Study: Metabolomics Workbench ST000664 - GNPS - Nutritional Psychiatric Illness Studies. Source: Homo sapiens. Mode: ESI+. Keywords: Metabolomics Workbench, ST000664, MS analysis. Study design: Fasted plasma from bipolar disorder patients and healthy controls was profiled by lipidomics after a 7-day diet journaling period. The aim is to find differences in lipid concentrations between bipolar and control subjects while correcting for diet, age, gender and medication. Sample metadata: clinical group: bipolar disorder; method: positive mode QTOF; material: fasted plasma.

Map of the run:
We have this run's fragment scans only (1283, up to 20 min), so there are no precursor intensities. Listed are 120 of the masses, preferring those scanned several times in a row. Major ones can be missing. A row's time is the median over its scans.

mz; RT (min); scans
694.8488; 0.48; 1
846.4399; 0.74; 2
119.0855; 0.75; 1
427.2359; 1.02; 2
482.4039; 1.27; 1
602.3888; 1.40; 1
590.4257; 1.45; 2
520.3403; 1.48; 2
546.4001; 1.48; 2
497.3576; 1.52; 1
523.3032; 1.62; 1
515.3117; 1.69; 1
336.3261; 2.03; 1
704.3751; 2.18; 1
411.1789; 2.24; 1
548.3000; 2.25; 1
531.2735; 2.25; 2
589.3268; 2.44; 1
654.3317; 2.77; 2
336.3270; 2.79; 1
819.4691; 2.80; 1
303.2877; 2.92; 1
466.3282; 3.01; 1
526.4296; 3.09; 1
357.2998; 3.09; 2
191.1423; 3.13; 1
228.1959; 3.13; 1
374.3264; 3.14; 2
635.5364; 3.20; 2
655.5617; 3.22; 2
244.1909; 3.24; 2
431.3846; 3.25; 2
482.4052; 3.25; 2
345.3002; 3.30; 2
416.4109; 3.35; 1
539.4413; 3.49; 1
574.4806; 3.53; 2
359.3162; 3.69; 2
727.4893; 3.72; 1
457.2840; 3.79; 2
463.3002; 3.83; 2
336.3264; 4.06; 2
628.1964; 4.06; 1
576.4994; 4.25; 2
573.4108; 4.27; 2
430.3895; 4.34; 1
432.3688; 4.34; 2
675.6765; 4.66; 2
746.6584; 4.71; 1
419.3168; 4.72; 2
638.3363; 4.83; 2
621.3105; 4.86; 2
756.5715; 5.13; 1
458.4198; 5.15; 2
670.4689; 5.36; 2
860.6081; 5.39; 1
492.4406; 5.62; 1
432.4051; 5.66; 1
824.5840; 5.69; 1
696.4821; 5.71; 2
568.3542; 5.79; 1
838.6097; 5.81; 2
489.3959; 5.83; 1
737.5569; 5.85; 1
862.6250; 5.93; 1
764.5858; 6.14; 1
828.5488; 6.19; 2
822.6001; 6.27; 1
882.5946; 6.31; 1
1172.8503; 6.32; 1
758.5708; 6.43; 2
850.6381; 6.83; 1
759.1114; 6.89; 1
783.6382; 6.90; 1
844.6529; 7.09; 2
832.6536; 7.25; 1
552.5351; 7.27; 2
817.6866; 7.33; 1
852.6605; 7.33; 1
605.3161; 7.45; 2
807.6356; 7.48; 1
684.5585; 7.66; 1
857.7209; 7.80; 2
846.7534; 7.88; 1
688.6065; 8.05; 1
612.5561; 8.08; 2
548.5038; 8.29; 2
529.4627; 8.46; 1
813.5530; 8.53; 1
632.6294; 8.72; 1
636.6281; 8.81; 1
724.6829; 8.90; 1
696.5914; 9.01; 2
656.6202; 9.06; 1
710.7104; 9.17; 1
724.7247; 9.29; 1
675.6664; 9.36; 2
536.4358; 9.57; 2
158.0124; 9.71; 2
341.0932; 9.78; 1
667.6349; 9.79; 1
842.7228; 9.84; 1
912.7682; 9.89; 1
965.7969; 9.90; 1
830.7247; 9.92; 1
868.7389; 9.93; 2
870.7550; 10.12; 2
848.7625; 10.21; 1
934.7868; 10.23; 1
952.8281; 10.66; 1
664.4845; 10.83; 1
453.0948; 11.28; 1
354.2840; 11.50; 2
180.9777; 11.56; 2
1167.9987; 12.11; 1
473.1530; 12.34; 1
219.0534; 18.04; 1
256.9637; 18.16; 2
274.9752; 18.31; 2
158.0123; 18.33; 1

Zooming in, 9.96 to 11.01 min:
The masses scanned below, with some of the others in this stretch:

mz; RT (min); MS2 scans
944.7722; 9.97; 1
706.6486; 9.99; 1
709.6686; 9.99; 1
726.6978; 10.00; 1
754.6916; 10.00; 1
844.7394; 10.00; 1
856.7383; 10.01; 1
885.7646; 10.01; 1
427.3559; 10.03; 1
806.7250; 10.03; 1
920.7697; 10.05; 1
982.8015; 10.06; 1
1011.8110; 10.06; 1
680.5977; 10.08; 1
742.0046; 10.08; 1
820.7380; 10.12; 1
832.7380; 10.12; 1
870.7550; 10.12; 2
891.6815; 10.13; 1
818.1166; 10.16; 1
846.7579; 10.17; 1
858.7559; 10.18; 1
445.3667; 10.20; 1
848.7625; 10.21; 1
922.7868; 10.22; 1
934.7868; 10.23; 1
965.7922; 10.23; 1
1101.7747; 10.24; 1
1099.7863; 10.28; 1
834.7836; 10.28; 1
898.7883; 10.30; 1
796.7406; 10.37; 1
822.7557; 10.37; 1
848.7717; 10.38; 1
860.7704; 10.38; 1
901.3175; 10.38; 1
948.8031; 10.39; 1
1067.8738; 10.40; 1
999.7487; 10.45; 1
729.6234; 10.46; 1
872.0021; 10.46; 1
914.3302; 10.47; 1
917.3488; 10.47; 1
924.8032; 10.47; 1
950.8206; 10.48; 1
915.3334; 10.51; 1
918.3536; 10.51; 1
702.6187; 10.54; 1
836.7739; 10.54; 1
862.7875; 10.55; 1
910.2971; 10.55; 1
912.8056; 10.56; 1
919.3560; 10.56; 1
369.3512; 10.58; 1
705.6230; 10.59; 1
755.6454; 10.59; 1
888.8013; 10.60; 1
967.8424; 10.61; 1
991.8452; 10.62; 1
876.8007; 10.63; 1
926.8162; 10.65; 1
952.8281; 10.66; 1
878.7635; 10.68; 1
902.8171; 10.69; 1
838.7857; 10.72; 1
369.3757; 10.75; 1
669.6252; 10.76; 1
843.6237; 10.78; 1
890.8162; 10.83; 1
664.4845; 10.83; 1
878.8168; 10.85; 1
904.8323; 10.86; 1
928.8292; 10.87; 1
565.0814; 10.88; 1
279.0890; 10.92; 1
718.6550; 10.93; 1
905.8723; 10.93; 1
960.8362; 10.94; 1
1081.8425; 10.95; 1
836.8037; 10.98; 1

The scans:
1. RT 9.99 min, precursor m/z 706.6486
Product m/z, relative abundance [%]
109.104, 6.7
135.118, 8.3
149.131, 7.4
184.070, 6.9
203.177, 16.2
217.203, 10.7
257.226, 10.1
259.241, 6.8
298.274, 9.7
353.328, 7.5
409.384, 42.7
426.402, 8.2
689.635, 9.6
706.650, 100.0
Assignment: Tentative composition C48H84NO2+. A better scan would help confirm this. (p = 0.84).
Annotated peaks:
  m/z 706.650 precursor
  m/z 409.384 C30H49+
  m/z 298.274 C18H36NO2+
  m/z 259.241 C19H31+
  m/z 257.226 C19H29+
  m/z 135.118 C10H15+

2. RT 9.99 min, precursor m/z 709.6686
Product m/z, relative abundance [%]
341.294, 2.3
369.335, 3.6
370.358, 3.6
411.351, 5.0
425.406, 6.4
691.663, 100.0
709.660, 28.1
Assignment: Tentative composition C45H89O5+.
Annotated peaks:
  m/z 691.663 C45H87O4+ (loss of H2O)
  m/z 411.351 C25H47O4+

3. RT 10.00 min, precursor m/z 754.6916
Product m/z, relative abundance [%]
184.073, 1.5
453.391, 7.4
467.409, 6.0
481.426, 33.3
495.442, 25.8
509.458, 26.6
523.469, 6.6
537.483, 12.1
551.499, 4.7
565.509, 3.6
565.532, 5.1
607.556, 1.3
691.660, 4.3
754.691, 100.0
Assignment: [M+NH4]+ of TG 43:0, C46H88O6 (rule-based lipid annotation). Sum composition; the individual chains are not resolved.
Annotated peaks:
  m/z 754.691 precursor
  m/z 691.660 C45H87O4+ (loss of CH5NO2)
  m/z 509.458 C32H61O4+
  m/z 495.442 C31H59O4+
  m/z 481.426 C30H57O4+
  m/z 467.409 C29H55O4+

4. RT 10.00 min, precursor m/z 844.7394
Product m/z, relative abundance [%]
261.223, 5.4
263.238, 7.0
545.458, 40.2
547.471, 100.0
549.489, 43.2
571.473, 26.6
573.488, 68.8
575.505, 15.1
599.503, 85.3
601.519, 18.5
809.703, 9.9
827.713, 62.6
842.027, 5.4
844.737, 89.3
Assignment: Lipid: TG 50:4 (C53H94O6, [M+NH4]+). Sum composition; the individual chains are not resolved.
Annotated peaks:
  m/z 844.737 precursor
  m/z 827.713 C53H95O6+ (loss of NH3)
  m/z 809.703 C53H93O5+ (loss of H2O + NH3)
  m/z 601.519 C39H69O4+
  m/z 599.503 C39H67O4+
  m/z 575.505 C37H67O4+
  m/z 573.488 C37H65O4+
  m/z 571.473 C37H63O4+
  m/z 549.489 C35H65O4+
  m/z 547.471 C35H63O4+
  m/z 545.458 C35H61O4+
  m/z 263.238 C18H31O+
  m/z 261.223 C18H29O+

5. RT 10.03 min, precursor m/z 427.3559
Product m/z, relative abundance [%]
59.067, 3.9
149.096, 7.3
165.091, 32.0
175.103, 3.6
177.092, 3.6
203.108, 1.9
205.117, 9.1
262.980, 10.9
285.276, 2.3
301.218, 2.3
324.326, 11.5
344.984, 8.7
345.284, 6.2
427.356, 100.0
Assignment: Tentative composition C29H47O2+. This spectrum alone may not be enough to confirm it.

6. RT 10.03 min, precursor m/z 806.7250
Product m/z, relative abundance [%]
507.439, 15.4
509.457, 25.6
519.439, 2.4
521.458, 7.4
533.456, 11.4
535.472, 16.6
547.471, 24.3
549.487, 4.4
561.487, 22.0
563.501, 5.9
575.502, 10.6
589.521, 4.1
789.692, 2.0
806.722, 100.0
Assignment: [M+NH4]+ of TG 47:2, C50H92O6 (rule-based lipid annotation).
Annotated peaks:
  m/z 806.722 precursor
  m/z 589.521 C38H69O4+
  m/z 575.502 C37H67O4+
  m/z 561.487 C36H65O4+
  m/z 549.487 C35H65O4+
  m/z 547.471 C35H63O4+
  m/z 535.472 C34H63O4+
  m/z 533.456 C34H61O4+
  m/z 521.458 C33H61O4+
  m/z 519.439 C33H59O4+
  m/z 509.457 C32H61O4+
  m/z 507.439 C32H59O4+

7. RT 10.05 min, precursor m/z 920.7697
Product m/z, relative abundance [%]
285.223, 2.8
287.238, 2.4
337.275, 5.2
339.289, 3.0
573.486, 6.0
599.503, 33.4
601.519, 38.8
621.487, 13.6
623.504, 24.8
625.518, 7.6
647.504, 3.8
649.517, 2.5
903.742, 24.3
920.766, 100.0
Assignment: Level 3: TG 56:8 | C59H98O6 | [M+NH4]+.
Annotated peaks:
  m/z 920.766 precursor
  m/z 903.742 C59H99O6+ (loss of NH3)
  m/z 649.517 C43H69O4+
  m/z 647.504 C43H67O4+
  m/z 625.518 C41H69O4+
  m/z 623.504 C41H67O4+
  m/z 621.487 C41H65O4+
  m/z 601.519 C39H69O4+
  m/z 599.503 C39H67O4+
  m/z 573.486 C37H65O4+
  m/z 339.289 C21H39O3+
  m/z 337.275 C21H37O3+
  m/z 287.238 C20H31O+
  m/z 285.223 C20H29O+

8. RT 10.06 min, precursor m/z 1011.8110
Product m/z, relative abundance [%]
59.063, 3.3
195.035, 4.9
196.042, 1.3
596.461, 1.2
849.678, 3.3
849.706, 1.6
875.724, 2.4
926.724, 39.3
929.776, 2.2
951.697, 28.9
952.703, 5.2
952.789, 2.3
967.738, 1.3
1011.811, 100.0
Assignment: Tentative composition C65H107N2O6+. Another ion of the same compound would help confirm this. (p = 0.80).
Annotated peaks:
  m/z 1011.811 precursor
  m/z 926.724 C60H96NO6+ (loss of C5H11N)

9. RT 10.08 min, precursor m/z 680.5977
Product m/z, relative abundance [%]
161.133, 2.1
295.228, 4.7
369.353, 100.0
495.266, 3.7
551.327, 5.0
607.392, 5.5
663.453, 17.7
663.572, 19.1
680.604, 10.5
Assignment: Ion C45H78NO3+, likely [M+NH4]+ of C45H74O3; structure open. (p = 1.00). Likely class: Steroids and steroid derivatives.
Annotated peaks:
  m/z 680.604 precursor
  m/z 663.572 C45H75O3+ (loss of NH3)
  m/z 369.353 C27H45+
  m/z 295.228 C18H31O3+

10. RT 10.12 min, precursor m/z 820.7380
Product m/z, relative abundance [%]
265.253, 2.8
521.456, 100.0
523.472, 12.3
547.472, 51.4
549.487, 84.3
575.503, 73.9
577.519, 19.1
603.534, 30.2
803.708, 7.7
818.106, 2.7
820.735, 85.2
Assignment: Level 3: TG 48:2 | C51H94O6 | [M+NH4]+.
Annotated peaks:
  m/z 820.735 precursor
  m/z 803.708 C51H95O6+ (loss of NH3)
  m/z 603.534 C39H71O4+
  m/z 577.519 C37H69O4+
  m/z 575.503 C37H67O4+
  m/z 549.487 C35H65O4+
  m/z 547.472 C35H63O4+
  m/z 523.472 C33H63O4+
  m/z 521.456 C33H61O4+

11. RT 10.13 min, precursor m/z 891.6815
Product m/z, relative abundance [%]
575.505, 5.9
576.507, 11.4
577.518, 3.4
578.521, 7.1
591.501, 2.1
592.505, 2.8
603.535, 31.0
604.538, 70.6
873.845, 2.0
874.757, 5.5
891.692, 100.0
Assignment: Tentative composition C55H96KO6+.
Annotated peaks:
  m/z 891.692 precursor
  m/z 603.535 C39H71O4+
  m/z 577.518 C37H69O4+
  m/z 575.505 C37H67O4+

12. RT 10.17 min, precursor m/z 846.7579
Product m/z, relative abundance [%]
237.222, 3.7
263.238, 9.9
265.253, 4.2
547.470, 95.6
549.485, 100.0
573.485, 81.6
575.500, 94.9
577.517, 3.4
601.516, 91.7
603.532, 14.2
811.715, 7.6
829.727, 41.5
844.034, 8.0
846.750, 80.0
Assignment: Lipid: TG 50:3 (C53H96O6, [M+NH4]+). Sum composition; the individual chains are not resolved.
Annotated peaks:
  m/z 846.750 precursor
  m/z 829.727 C53H97O6+ (loss of NH3)
  m/z 811.715 C53H95O5+ (loss of H2O + NH3)
  m/z 603.532 C39H71O4+
  m/z 573.485 C37H65O4+
  m/z 547.470 C35H63O4+
  m/z 265.253 C18H33O+
  m/z 263.238 C18H31O+

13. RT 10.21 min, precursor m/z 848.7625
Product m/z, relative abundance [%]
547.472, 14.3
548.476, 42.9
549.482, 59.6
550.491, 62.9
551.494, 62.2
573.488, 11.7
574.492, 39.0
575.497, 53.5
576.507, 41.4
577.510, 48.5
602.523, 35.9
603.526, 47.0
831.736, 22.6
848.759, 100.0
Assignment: The ion is C53H100NO6+. The selected precursor is its M+2 isotope peak.

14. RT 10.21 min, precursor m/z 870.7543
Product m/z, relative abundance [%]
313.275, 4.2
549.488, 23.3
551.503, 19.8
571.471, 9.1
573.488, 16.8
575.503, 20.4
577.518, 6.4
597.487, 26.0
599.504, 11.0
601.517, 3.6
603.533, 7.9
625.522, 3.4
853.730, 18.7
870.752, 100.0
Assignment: [M+NH4]+ of TG 52:5, C55H96O6 (rule-based lipid annotation).
Annotated peaks:
  m/z 870.752 precursor
  m/z 853.730 C55H97O6+ (loss of NH3)
  m/z 625.522 C41H69O4+
  m/z 603.533 C39H71O4+
  m/z 601.517 C39H69O4+
  m/z 599.504 C39H67O4+
  m/z 597.487 C39H65O4+
  m/z 577.518 C37H69O4+
  m/z 575.503 C37H67O4+
  m/z 573.488 C37H65O4+
  m/z 571.471 C37H63O4+
  m/z 551.503 C35H67O4+
  m/z 549.488 C35H65O4+
  m/z 313.275 C19H37O3+

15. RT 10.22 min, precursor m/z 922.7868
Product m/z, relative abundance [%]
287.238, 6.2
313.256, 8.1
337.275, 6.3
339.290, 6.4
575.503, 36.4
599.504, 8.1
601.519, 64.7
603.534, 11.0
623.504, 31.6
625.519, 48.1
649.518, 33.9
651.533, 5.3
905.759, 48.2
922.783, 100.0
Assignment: Lipid: TG 56:7 (C59H100O6, [M+NH4]+). Only the total of carbons and double bonds is known.
Annotated peaks:
  m/z 922.783 precursor
  m/z 905.759 C59H101O6+ (loss of NH3)
  m/z 651.533 C43H71O4+
  m/z 649.518 C43H69O4+
  m/z 625.519 C41H69O4+
  m/z 623.504 C41H67O4+
  m/z 603.534 C39H71O4+
  m/z 601.519 C39H69O4+
  m/z 599.504 C39H67O4+
  m/z 575.503 C37H67O4+
  m/z 339.290 C21H39O3+
  m/z 337.275 C21H37O3+
  m/z 313.256 C22H33O+
  m/z 287.238 C20H31O+

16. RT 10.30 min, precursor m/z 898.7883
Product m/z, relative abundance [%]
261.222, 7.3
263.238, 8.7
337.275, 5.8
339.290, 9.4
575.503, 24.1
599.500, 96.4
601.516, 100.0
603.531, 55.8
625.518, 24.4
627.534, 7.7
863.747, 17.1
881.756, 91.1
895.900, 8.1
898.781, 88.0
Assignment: Level 3: TG 54:5 | C57H100O6 | [M+NH4]+. Only the total of carbons and double bonds is known.
Annotated peaks:
  m/z 898.781 precursor
  m/z 881.756 C57H101O6+ (loss of NH3)
  m/z 863.747 C57H99O5+ (loss of H2O + NH3)
  m/z 627.534 C41H71O4+
  m/z 625.518 C41H69O4+
  m/z 599.500 C39H67O4+
  m/z 575.503 C37H67O4+
  m/z 339.290 C21H39O3+
  m/z 337.275 C21H37O3+
  m/z 263.238 C18H31O+
  m/z 261.222 C18H29O+

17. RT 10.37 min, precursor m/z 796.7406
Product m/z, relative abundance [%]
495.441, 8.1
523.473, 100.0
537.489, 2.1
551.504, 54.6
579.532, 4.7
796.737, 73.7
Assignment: triacylglycerol; TG 46:0; C49H94O6; [M+NH4]+. Sum composition; the individual chains are not resolved.
Annotated peaks:
  m/z 796.737 precursor
  m/z 579.532 C37H71O4+
  m/z 551.504 C35H67O4+
  m/z 523.473 C33H63O4+
  m/z 495.441 C31H59O4+

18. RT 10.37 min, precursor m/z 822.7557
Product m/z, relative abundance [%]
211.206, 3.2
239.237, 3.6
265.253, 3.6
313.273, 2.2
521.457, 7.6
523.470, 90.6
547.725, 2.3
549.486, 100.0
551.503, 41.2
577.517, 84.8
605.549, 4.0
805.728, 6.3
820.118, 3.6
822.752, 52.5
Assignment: [M+NH4]+ of TG 48:1, C51H96O6 (rule-based lipid annotation). Only the total of carbons and double bonds is known.
Annotated peaks:
  m/z 822.752 precursor
  m/z 805.728 C51H97O6+ (loss of NH3)
  m/z 577.517 C37H69O4+
  m/z 551.503 C35H67O4+
  m/z 549.486 C35H65O4+
  m/z 523.470 C33H63O4+
  m/z 521.457 C33H61O4+

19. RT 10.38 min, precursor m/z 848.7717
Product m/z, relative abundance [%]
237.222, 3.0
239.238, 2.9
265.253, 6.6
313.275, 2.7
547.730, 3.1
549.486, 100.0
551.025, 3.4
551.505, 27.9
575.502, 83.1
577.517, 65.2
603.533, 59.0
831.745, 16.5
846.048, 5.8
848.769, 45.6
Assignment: [M+NH4]+ of TG 50:2, C53H98O6 (rule-based lipid annotation). Only the total of carbons and double bonds is known.
Annotated peaks:
  m/z 848.769 precursor
  m/z 831.745 C53H99O6+ (loss of NH3)
  m/z 603.533 C39H71O4+
  m/z 577.517 C37H69O4+
  m/z 575.502 C37H67O4+
  m/z 551.505 C35H67O4+
  m/z 549.486 C35H65O4+
  m/z 265.253 C18H33O+

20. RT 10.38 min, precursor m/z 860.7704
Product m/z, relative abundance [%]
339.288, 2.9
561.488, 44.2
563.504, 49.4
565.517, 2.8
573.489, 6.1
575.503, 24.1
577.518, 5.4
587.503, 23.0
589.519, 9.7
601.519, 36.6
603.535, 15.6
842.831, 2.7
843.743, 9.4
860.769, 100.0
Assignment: [M+NH4]+ of TG 51:3, C54H98O6 (rule-based lipid annotation). Sum composition; the individual chains are not resolved.
Annotated peaks:
  m/z 860.769 precursor
  m/z 843.743 C54H99O6+ (loss of NH3)
  m/z 603.535 C39H71O4+
  m/z 601.519 C39H69O4+
  m/z 589.519 C38H69O4+
  m/z 587.503 C38H67O4+
  m/z 577.518 C37H69O4+
  m/z 575.503 C37H67O4+
  m/z 573.489 C37H65O4+
  m/z 565.517 C36H69O4+
  m/z 563.504 C36H67O4+
  m/z 561.488 C36H65O4+
  m/z 339.288 C21H39O3+

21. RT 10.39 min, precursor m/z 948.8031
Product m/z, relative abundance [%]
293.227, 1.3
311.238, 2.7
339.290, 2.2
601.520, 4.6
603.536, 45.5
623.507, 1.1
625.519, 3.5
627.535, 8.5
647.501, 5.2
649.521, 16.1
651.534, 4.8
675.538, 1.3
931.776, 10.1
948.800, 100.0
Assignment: triacylglycerol; TG 58:8; C61H102O6; [M+NH4]+. Sum composition; the individual chains are not resolved.
Annotated peaks:
  m/z 948.800 precursor
  m/z 931.776 C61H103O6+ (loss of NH3)
  m/z 651.534 C43H71O4+
  m/z 649.521 C43H69O4+
  m/z 647.501 C43H67O4+
  m/z 627.535 C41H71O4+
  m/z 625.519 C41H69O4+
  m/z 603.536 C39H71O4+
  m/z 601.520 C39H69O4+
  m/z 339.290 C21H39O3+
  m/z 311.238 C22H31O+

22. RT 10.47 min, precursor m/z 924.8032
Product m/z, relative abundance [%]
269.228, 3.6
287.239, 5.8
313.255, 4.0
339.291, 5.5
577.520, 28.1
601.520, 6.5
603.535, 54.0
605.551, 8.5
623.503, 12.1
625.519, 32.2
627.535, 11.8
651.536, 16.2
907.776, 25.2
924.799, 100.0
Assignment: Lipid: TG 56:6 (C59H102O6, [M+NH4]+). Only the total of carbons and double bonds is known.
Annotated peaks:
  m/z 924.799 precursor
  m/z 907.776 C59H103O6+ (loss of NH3)
  m/z 651.536 C43H71O4+
  m/z 627.535 C41H71O4+
  m/z 625.519 C41H69O4+
  m/z 623.503 C41H67O4+
  m/z 605.551 C39H73O4+
  m/z 603.535 C39H71O4+
  m/z 601.520 C39H69O4+
  m/z 577.520 C37H69O4+
  m/z 339.291 C21H39O3+
  m/z 313.255 C22H33O+
  m/z 287.239 C20H31O+
  m/z 269.228 C20H29+

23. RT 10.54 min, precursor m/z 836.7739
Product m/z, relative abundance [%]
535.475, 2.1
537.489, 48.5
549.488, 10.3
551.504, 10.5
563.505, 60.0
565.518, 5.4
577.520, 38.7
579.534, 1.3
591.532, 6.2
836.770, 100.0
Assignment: Level 3: TG 49:1 | C52H98O6 | [M+NH4]+.
Annotated peaks:
  m/z 836.770 precursor
  m/z 591.532 C38H71O4+
  m/z 577.520 C37H69O4+
  m/z 565.518 C36H69O4+
  m/z 563.505 C36H67O4+
  m/z 551.504 C35H67O4+
  m/z 549.488 C35H65O4+
  m/z 537.489 C34H65O4+

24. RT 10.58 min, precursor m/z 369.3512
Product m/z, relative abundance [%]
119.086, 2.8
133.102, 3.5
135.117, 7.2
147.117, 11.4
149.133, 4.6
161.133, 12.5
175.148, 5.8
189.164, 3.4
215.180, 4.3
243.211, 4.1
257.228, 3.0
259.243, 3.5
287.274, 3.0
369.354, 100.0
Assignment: The ion is C27H45+. (p = 1.00). Likely class: Steroids and steroid derivatives.
Annotated peaks:
  m/z 369.354 precursor
  m/z 287.274 C21H35+ (loss of C6H10)
  m/z 259.243 C19H31+ (loss of C8H14)
  m/z 257.228 C19H29+ (loss of C8H16)
  m/z 243.211 C18H27+ (loss of C9H18)
  m/z 215.180 C16H23+ (loss of C11H22)
  m/z 189.164 C14H21+ (loss of C13H24)
  m/z 175.148 C13H19+ (loss of C14H26)
  m/z 161.133 C12H17+
  m/z 149.133 C11H17+
  m/z 147.117 C11H15+
  m/z 135.117 C10H15+
  m/z 133.102 C10H13+
  m/z 119.086 C9H11+

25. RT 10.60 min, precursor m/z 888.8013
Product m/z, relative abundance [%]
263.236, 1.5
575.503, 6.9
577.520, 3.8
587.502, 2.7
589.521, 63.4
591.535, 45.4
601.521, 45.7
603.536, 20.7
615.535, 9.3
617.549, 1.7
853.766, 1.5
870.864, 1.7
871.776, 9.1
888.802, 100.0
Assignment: Level 3: TG 53:3 | C56H102O6 | [M+NH4]+. Only the total of carbons and double bonds is known.
Annotated peaks:
  m/z 888.802 precursor
  m/z 871.776 C56H103O6+ (loss of NH3)
  m/z 615.535 C40H71O4+
  m/z 603.536 C39H71O4+
  m/z 601.521 C39H69O4+
  m/z 591.535 C38H71O4+
  m/z 589.521 C38H69O4+
  m/z 587.502 C38H67O4+
  m/z 577.520 C37H69O4+
  m/z 575.503 C37H67O4+

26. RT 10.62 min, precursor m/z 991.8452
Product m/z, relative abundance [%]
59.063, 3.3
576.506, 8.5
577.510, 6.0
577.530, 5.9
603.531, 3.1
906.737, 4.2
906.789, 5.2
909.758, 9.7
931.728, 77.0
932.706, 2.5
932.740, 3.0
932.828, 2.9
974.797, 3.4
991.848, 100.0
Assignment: Tentative composition C63H111N2O6+. Another ion of the same compound would help confirm this.

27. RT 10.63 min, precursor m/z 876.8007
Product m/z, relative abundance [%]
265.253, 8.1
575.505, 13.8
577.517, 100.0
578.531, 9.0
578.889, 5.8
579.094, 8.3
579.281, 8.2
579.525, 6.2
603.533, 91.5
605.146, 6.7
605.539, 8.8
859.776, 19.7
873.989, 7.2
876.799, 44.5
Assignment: [M+NH4]+ of TG 52:2, C55H102O6 (rule-based lipid annotation). Only the total of carbons and double bonds is known.
Annotated peaks:
  m/z 876.799 precursor
  m/z 859.776 C55H103O6+ (loss of NH3)
  m/z 603.533 C39H71O4+
  m/z 577.517 C37H69O4+
  m/z 575.505 C37H67O4+
  m/z 265.253 C18H33O+

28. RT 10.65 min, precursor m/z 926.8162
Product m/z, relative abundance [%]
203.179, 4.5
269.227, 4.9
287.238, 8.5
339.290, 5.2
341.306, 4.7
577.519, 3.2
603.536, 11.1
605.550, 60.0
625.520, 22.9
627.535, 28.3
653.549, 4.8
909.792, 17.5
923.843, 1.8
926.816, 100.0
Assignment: Lipid: TG 56:5 (C59H104O6, [M+NH4]+). Sum composition; the individual chains are not resolved.
Annotated peaks:
  m/z 926.816 precursor
  m/z 909.792 C59H105O6+ (loss of NH3)
  m/z 653.549 C43H73O4+
  m/z 627.535 C41H71O4+
  m/z 625.520 C41H69O4+
  m/z 605.550 C39H73O4+
  m/z 603.536 C39H71O4+
  m/z 577.519 C37H69O4+
  m/z 341.306 C21H41O3+
  m/z 339.290 C21H39O3+
  m/z 287.238 C20H31O+
  m/z 269.227 C20H29+
  m/z 203.179 C15H23+

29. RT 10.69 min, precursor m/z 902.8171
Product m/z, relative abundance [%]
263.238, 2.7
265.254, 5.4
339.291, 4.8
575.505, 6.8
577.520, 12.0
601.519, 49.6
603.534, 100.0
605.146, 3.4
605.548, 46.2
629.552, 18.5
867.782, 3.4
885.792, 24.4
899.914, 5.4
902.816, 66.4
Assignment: triacylglycerol; TG 54:3; C57H104O6; [M+NH4]+. Only the total of carbons and double bonds is known.
Annotated peaks:
  m/z 902.816 precursor
  m/z 885.792 C57H105O6+ (loss of NH3)
  m/z 629.552 C41H73O4+
  m/z 605.548 C39H73O4+
  m/z 603.534 C39H71O4+
  m/z 601.519 C39H69O4+
  m/z 577.520 C37H69O4+
  m/z 575.505 C37H67O4+
  m/z 339.291 C21H39O3+
  m/z 265.254 C18H33O+

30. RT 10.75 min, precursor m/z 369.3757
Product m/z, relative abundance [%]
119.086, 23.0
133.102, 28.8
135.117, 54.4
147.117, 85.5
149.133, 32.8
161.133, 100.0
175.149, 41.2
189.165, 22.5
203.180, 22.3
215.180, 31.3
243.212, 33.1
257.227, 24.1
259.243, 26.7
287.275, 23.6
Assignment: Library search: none. Formula candidates: C24H49O2+ 0.18. Small ions: 161.133 C12H17+, 149.133 C11H17+, 147.117 C11H15+, 135.117 C10H15+, 133.102 C10H13+, 119.086 C9H11+.

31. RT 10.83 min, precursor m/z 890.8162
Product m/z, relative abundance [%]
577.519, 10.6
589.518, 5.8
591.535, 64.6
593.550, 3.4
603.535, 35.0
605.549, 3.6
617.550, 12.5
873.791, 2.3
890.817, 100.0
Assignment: [M+NH4]+ of TG 53:2, C56H104O6 (rule-based lipid annotation). Sum composition; the individual chains are not resolved.
Annotated peaks:
  m/z 890.817 precursor
  m/z 617.550 C40H73O4+
  m/z 605.549 C39H73O4+
  m/z 603.535 C39H71O4+
  m/z 593.550 C38H73O4+
  m/z 591.535 C38H71O4+
  m/z 589.518 C38H69O4+
  m/z 577.519 C37H69O4+

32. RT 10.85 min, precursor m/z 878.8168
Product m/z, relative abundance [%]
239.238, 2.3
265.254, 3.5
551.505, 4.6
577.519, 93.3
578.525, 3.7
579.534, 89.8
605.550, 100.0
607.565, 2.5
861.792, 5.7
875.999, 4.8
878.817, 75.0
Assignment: triacylglycerol; TG 52:1; C55H104O6; [M+NH4]+.
Annotated peaks:
  m/z 878.817 precursor
  m/z 861.792 C55H105O6+ (loss of NH3)
  m/z 605.550 C39H73O4+
  m/z 579.534 C37H71O4+
  m/z 577.519 C37H69O4+
  m/z 551.505 C35H67O4+

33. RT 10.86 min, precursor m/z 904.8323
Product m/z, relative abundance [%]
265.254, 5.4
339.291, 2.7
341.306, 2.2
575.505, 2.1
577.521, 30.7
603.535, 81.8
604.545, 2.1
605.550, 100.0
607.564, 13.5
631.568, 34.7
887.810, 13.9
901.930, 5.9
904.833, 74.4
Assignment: Level 3: TG 54:2 | C57H106O6 | [M+NH4]+. Sum composition; the individual chains are not resolved.
Annotated peaks:
  m/z 904.833 precursor
  m/z 887.810 C57H107O6+ (loss of NH3)
  m/z 631.568 C41H75O4+
  m/z 607.564 C39H75O4+
  m/z 605.550 C39H73O4+
  m/z 603.535 C39H71O4+
  m/z 577.521 C37H69O4+
  m/z 265.254 C18H33O+

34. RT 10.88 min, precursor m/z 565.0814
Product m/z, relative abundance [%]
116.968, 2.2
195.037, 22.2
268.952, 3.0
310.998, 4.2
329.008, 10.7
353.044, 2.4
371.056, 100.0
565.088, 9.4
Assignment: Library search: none. Formula candidates: C27H22N2O8PS+ 0.10.

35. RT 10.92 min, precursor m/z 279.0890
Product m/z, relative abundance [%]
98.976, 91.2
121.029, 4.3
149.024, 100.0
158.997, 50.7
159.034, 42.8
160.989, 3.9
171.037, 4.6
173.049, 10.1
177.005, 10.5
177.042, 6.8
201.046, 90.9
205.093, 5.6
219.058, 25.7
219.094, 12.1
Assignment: Reads as metal adduct ion. (p = 0.56)

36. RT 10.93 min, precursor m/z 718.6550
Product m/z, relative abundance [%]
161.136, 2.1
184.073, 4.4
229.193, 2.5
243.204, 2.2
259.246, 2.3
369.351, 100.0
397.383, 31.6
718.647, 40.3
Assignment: A weak lead: CE 22:4, C49H80O2, [M+NH4]+. (p = 0.70).
Annotated peaks:
  m/z 718.647 precursor
  m/z 397.383 C29H49+
  m/z 369.351 C27H45+

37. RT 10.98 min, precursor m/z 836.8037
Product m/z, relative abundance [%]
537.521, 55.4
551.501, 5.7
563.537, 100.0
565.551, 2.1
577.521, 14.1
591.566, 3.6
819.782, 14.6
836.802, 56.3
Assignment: Tentative composition C53H106NO5+. A better scan would help confirm this.

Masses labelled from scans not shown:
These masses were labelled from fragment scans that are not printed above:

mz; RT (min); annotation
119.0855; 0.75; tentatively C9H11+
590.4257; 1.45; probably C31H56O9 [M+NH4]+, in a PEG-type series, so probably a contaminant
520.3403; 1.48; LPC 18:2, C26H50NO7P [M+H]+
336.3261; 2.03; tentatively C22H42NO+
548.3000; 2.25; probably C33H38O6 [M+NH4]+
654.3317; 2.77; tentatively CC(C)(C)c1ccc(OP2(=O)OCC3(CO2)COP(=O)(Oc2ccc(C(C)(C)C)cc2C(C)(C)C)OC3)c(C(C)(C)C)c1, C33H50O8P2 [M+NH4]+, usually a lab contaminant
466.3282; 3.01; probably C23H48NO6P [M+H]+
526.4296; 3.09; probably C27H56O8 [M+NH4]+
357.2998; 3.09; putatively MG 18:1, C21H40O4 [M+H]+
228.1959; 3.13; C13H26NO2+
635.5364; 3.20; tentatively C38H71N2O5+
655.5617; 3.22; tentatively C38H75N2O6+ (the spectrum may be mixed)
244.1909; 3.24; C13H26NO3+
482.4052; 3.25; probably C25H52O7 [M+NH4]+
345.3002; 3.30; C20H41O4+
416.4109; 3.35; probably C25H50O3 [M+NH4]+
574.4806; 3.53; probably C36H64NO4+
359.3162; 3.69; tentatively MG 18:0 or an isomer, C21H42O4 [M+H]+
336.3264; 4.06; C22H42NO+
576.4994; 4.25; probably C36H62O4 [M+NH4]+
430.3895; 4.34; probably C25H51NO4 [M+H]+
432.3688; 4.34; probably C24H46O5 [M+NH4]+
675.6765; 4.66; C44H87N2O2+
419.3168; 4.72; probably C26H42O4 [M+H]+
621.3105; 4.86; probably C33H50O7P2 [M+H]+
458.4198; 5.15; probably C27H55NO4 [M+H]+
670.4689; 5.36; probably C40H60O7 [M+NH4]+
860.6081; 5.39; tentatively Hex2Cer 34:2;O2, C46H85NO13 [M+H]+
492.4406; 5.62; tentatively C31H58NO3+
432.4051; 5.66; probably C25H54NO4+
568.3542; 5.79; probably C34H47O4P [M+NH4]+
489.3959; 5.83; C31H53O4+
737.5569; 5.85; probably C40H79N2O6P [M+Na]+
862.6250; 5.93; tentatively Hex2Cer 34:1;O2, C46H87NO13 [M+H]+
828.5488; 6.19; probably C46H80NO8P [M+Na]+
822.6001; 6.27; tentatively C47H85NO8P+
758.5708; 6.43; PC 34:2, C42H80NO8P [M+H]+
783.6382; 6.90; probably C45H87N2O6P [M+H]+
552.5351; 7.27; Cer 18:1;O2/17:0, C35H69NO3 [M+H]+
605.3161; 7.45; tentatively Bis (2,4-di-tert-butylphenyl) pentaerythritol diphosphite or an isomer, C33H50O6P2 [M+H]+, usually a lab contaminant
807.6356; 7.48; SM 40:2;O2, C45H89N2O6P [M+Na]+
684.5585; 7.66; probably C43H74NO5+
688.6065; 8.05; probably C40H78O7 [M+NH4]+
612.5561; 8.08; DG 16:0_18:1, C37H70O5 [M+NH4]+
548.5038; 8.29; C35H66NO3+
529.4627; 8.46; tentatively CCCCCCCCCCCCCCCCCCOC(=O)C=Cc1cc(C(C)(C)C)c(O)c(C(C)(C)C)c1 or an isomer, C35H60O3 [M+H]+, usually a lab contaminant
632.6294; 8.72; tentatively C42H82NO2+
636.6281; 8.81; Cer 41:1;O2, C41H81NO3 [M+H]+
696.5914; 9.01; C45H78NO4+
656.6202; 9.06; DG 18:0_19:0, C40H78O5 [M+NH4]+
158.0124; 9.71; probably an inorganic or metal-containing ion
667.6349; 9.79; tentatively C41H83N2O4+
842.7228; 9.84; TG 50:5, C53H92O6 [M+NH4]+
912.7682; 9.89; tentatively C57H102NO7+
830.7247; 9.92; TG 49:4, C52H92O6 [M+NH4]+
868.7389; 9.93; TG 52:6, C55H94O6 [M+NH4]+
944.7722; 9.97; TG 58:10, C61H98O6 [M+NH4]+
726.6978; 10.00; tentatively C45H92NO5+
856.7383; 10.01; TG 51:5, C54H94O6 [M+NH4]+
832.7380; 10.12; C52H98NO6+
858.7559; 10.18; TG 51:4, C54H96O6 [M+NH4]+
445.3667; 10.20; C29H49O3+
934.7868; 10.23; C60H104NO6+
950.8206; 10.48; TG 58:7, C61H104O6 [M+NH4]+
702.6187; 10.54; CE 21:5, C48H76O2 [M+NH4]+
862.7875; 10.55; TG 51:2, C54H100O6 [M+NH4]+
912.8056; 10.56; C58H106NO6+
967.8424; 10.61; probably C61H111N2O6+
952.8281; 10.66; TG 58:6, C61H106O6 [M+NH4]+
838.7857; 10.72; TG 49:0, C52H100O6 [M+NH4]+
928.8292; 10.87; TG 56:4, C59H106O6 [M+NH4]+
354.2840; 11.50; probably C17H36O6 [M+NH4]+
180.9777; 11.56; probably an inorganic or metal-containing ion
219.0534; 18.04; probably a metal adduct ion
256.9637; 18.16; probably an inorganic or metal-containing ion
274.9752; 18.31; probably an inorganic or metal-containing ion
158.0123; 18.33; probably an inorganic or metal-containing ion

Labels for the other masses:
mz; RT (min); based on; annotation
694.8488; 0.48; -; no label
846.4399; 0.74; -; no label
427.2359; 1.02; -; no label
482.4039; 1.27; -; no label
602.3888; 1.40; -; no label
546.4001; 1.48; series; likely an ethoxylated polymer, in a series with steps of C2H4O
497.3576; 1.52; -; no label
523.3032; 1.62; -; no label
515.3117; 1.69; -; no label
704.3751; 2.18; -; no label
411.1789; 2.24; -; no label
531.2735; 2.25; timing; probably [M+H]+ of the molecule that gives 548.3000 (C33H38O6)
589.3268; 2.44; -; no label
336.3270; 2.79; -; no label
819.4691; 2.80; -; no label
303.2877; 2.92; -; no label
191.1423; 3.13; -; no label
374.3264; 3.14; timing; probably [M+NH4]+ of the molecule that gives 357.2998 (putatively MG 18:1)
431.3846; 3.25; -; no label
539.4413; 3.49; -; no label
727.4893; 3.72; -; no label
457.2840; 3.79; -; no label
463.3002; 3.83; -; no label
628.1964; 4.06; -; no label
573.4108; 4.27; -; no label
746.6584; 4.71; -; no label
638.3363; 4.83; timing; probably [M+NH4]+ of the molecule that gives 621.3105 (C33H50O7P2)
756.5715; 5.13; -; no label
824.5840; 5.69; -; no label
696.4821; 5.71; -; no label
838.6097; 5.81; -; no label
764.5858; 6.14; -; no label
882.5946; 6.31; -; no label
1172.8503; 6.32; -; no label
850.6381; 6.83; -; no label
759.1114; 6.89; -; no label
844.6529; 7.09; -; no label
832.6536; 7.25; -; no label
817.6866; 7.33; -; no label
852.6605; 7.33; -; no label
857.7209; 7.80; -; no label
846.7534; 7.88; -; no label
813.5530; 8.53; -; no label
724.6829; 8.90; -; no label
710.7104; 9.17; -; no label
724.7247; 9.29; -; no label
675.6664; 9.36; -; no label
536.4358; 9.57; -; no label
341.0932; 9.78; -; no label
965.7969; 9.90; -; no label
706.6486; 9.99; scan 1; tentatively C48H84NO2+
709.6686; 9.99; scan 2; tentatively C45H89O5+
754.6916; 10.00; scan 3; TG 43:0, C46H88O6 [M+NH4]+
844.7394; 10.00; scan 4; TG 50:4, C53H94O6 [M+NH4]+
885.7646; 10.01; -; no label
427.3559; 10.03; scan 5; tentatively C29H47O2+
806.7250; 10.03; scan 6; TG 47:2, C50H92O6 [M+NH4]+
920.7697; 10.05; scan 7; TG 56:8, C59H98O6 [M+NH4]+
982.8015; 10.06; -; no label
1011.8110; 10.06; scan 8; tentatively C65H107N2O6+
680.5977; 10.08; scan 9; probably C45H74O3 [M+NH4]+
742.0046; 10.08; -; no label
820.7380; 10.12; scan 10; TG 48:2, C51H94O6 [M+NH4]+
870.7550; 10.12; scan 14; TG 52:5, C55H96O6 [M+NH4]+
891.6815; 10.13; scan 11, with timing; probably [M+K]+ of the molecule that gives 870.7550 (TG 52:5)
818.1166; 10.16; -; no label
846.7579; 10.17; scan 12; TG 50:3, C53H96O6 [M+NH4]+
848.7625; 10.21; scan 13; perhaps an isotope peak of C53H100NO6+
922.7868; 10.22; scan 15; TG 56:7, C59H100O6 [M+NH4]+
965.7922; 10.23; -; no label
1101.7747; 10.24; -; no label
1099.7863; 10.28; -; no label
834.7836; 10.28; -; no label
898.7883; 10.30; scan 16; TG 54:5, C57H100O6 [M+NH4]+
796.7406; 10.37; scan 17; TG 46:0, C49H94O6 [M+NH4]+
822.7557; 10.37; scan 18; TG 48:1, C51H96O6 [M+NH4]+
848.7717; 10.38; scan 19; TG 50:2, C53H98O6 [M+NH4]+
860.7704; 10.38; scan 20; TG 51:3, C54H98O6 [M+NH4]+
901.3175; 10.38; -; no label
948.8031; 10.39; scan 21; TG 58:8, C61H102O6 [M+NH4]+
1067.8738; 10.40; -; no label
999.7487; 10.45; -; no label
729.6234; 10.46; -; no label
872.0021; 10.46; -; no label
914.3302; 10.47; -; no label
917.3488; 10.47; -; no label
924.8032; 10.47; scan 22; TG 56:6, C59H102O6 [M+NH4]+
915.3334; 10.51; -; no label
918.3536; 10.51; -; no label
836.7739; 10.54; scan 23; TG 49:1, C52H98O6 [M+NH4]+
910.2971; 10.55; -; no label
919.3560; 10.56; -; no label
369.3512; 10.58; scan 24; C27H45+
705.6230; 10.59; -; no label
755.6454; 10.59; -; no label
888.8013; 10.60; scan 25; TG 53:3, C56H102O6 [M+NH4]+
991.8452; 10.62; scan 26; tentatively C63H111N2O6+
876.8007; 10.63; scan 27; TG 52:2, C55H102O6 [M+NH4]+
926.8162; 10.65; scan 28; TG 56:5, C59H104O6 [M+NH4]+
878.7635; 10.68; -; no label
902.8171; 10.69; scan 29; TG 54:3, C57H104O6 [M+NH4]+
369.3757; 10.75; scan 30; no label
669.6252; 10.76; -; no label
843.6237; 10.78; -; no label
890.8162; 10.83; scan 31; TG 53:2, C56H104O6 [M+NH4]+
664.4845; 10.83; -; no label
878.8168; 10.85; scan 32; TG 52:1, C55H104O6 [M+NH4]+
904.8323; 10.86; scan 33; TG 54:2, C57H106O6 [M+NH4]+
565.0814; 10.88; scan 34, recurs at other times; no label (perhaps background, or a peak's tail)
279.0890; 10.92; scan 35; probably a metal adduct ion
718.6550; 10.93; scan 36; tentatively CE 22:4, C49H80O2 [M+NH4]+
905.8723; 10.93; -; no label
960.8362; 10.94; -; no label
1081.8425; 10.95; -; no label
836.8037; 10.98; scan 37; tentatively C53H106NO5+
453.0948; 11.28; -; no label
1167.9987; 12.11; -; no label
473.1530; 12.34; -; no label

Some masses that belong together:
- At 2.25 min, 2 masses probably come from one molecule, C33H38O6: 548.3000 [M+NH4]+ and 531.2735 [M+H]+.
- At 3.09 min, 2 masses probably come from one molecule, putatively MG 18:1 (C21H40O4): 357.2998 [M+H]+ and 374.3264 [M+NH4]+.
- At 4.86 min, 2 masses probably come from one molecule, C33H50O7P2: 621.3105 [M+H]+ and 638.3363 [M+NH4]+.
- At 10.12 min, 2 masses probably come from one molecule, TG 52:5 (C55H96O6): 870.7550 [M+NH4]+ and 891.6815 [M+K]+.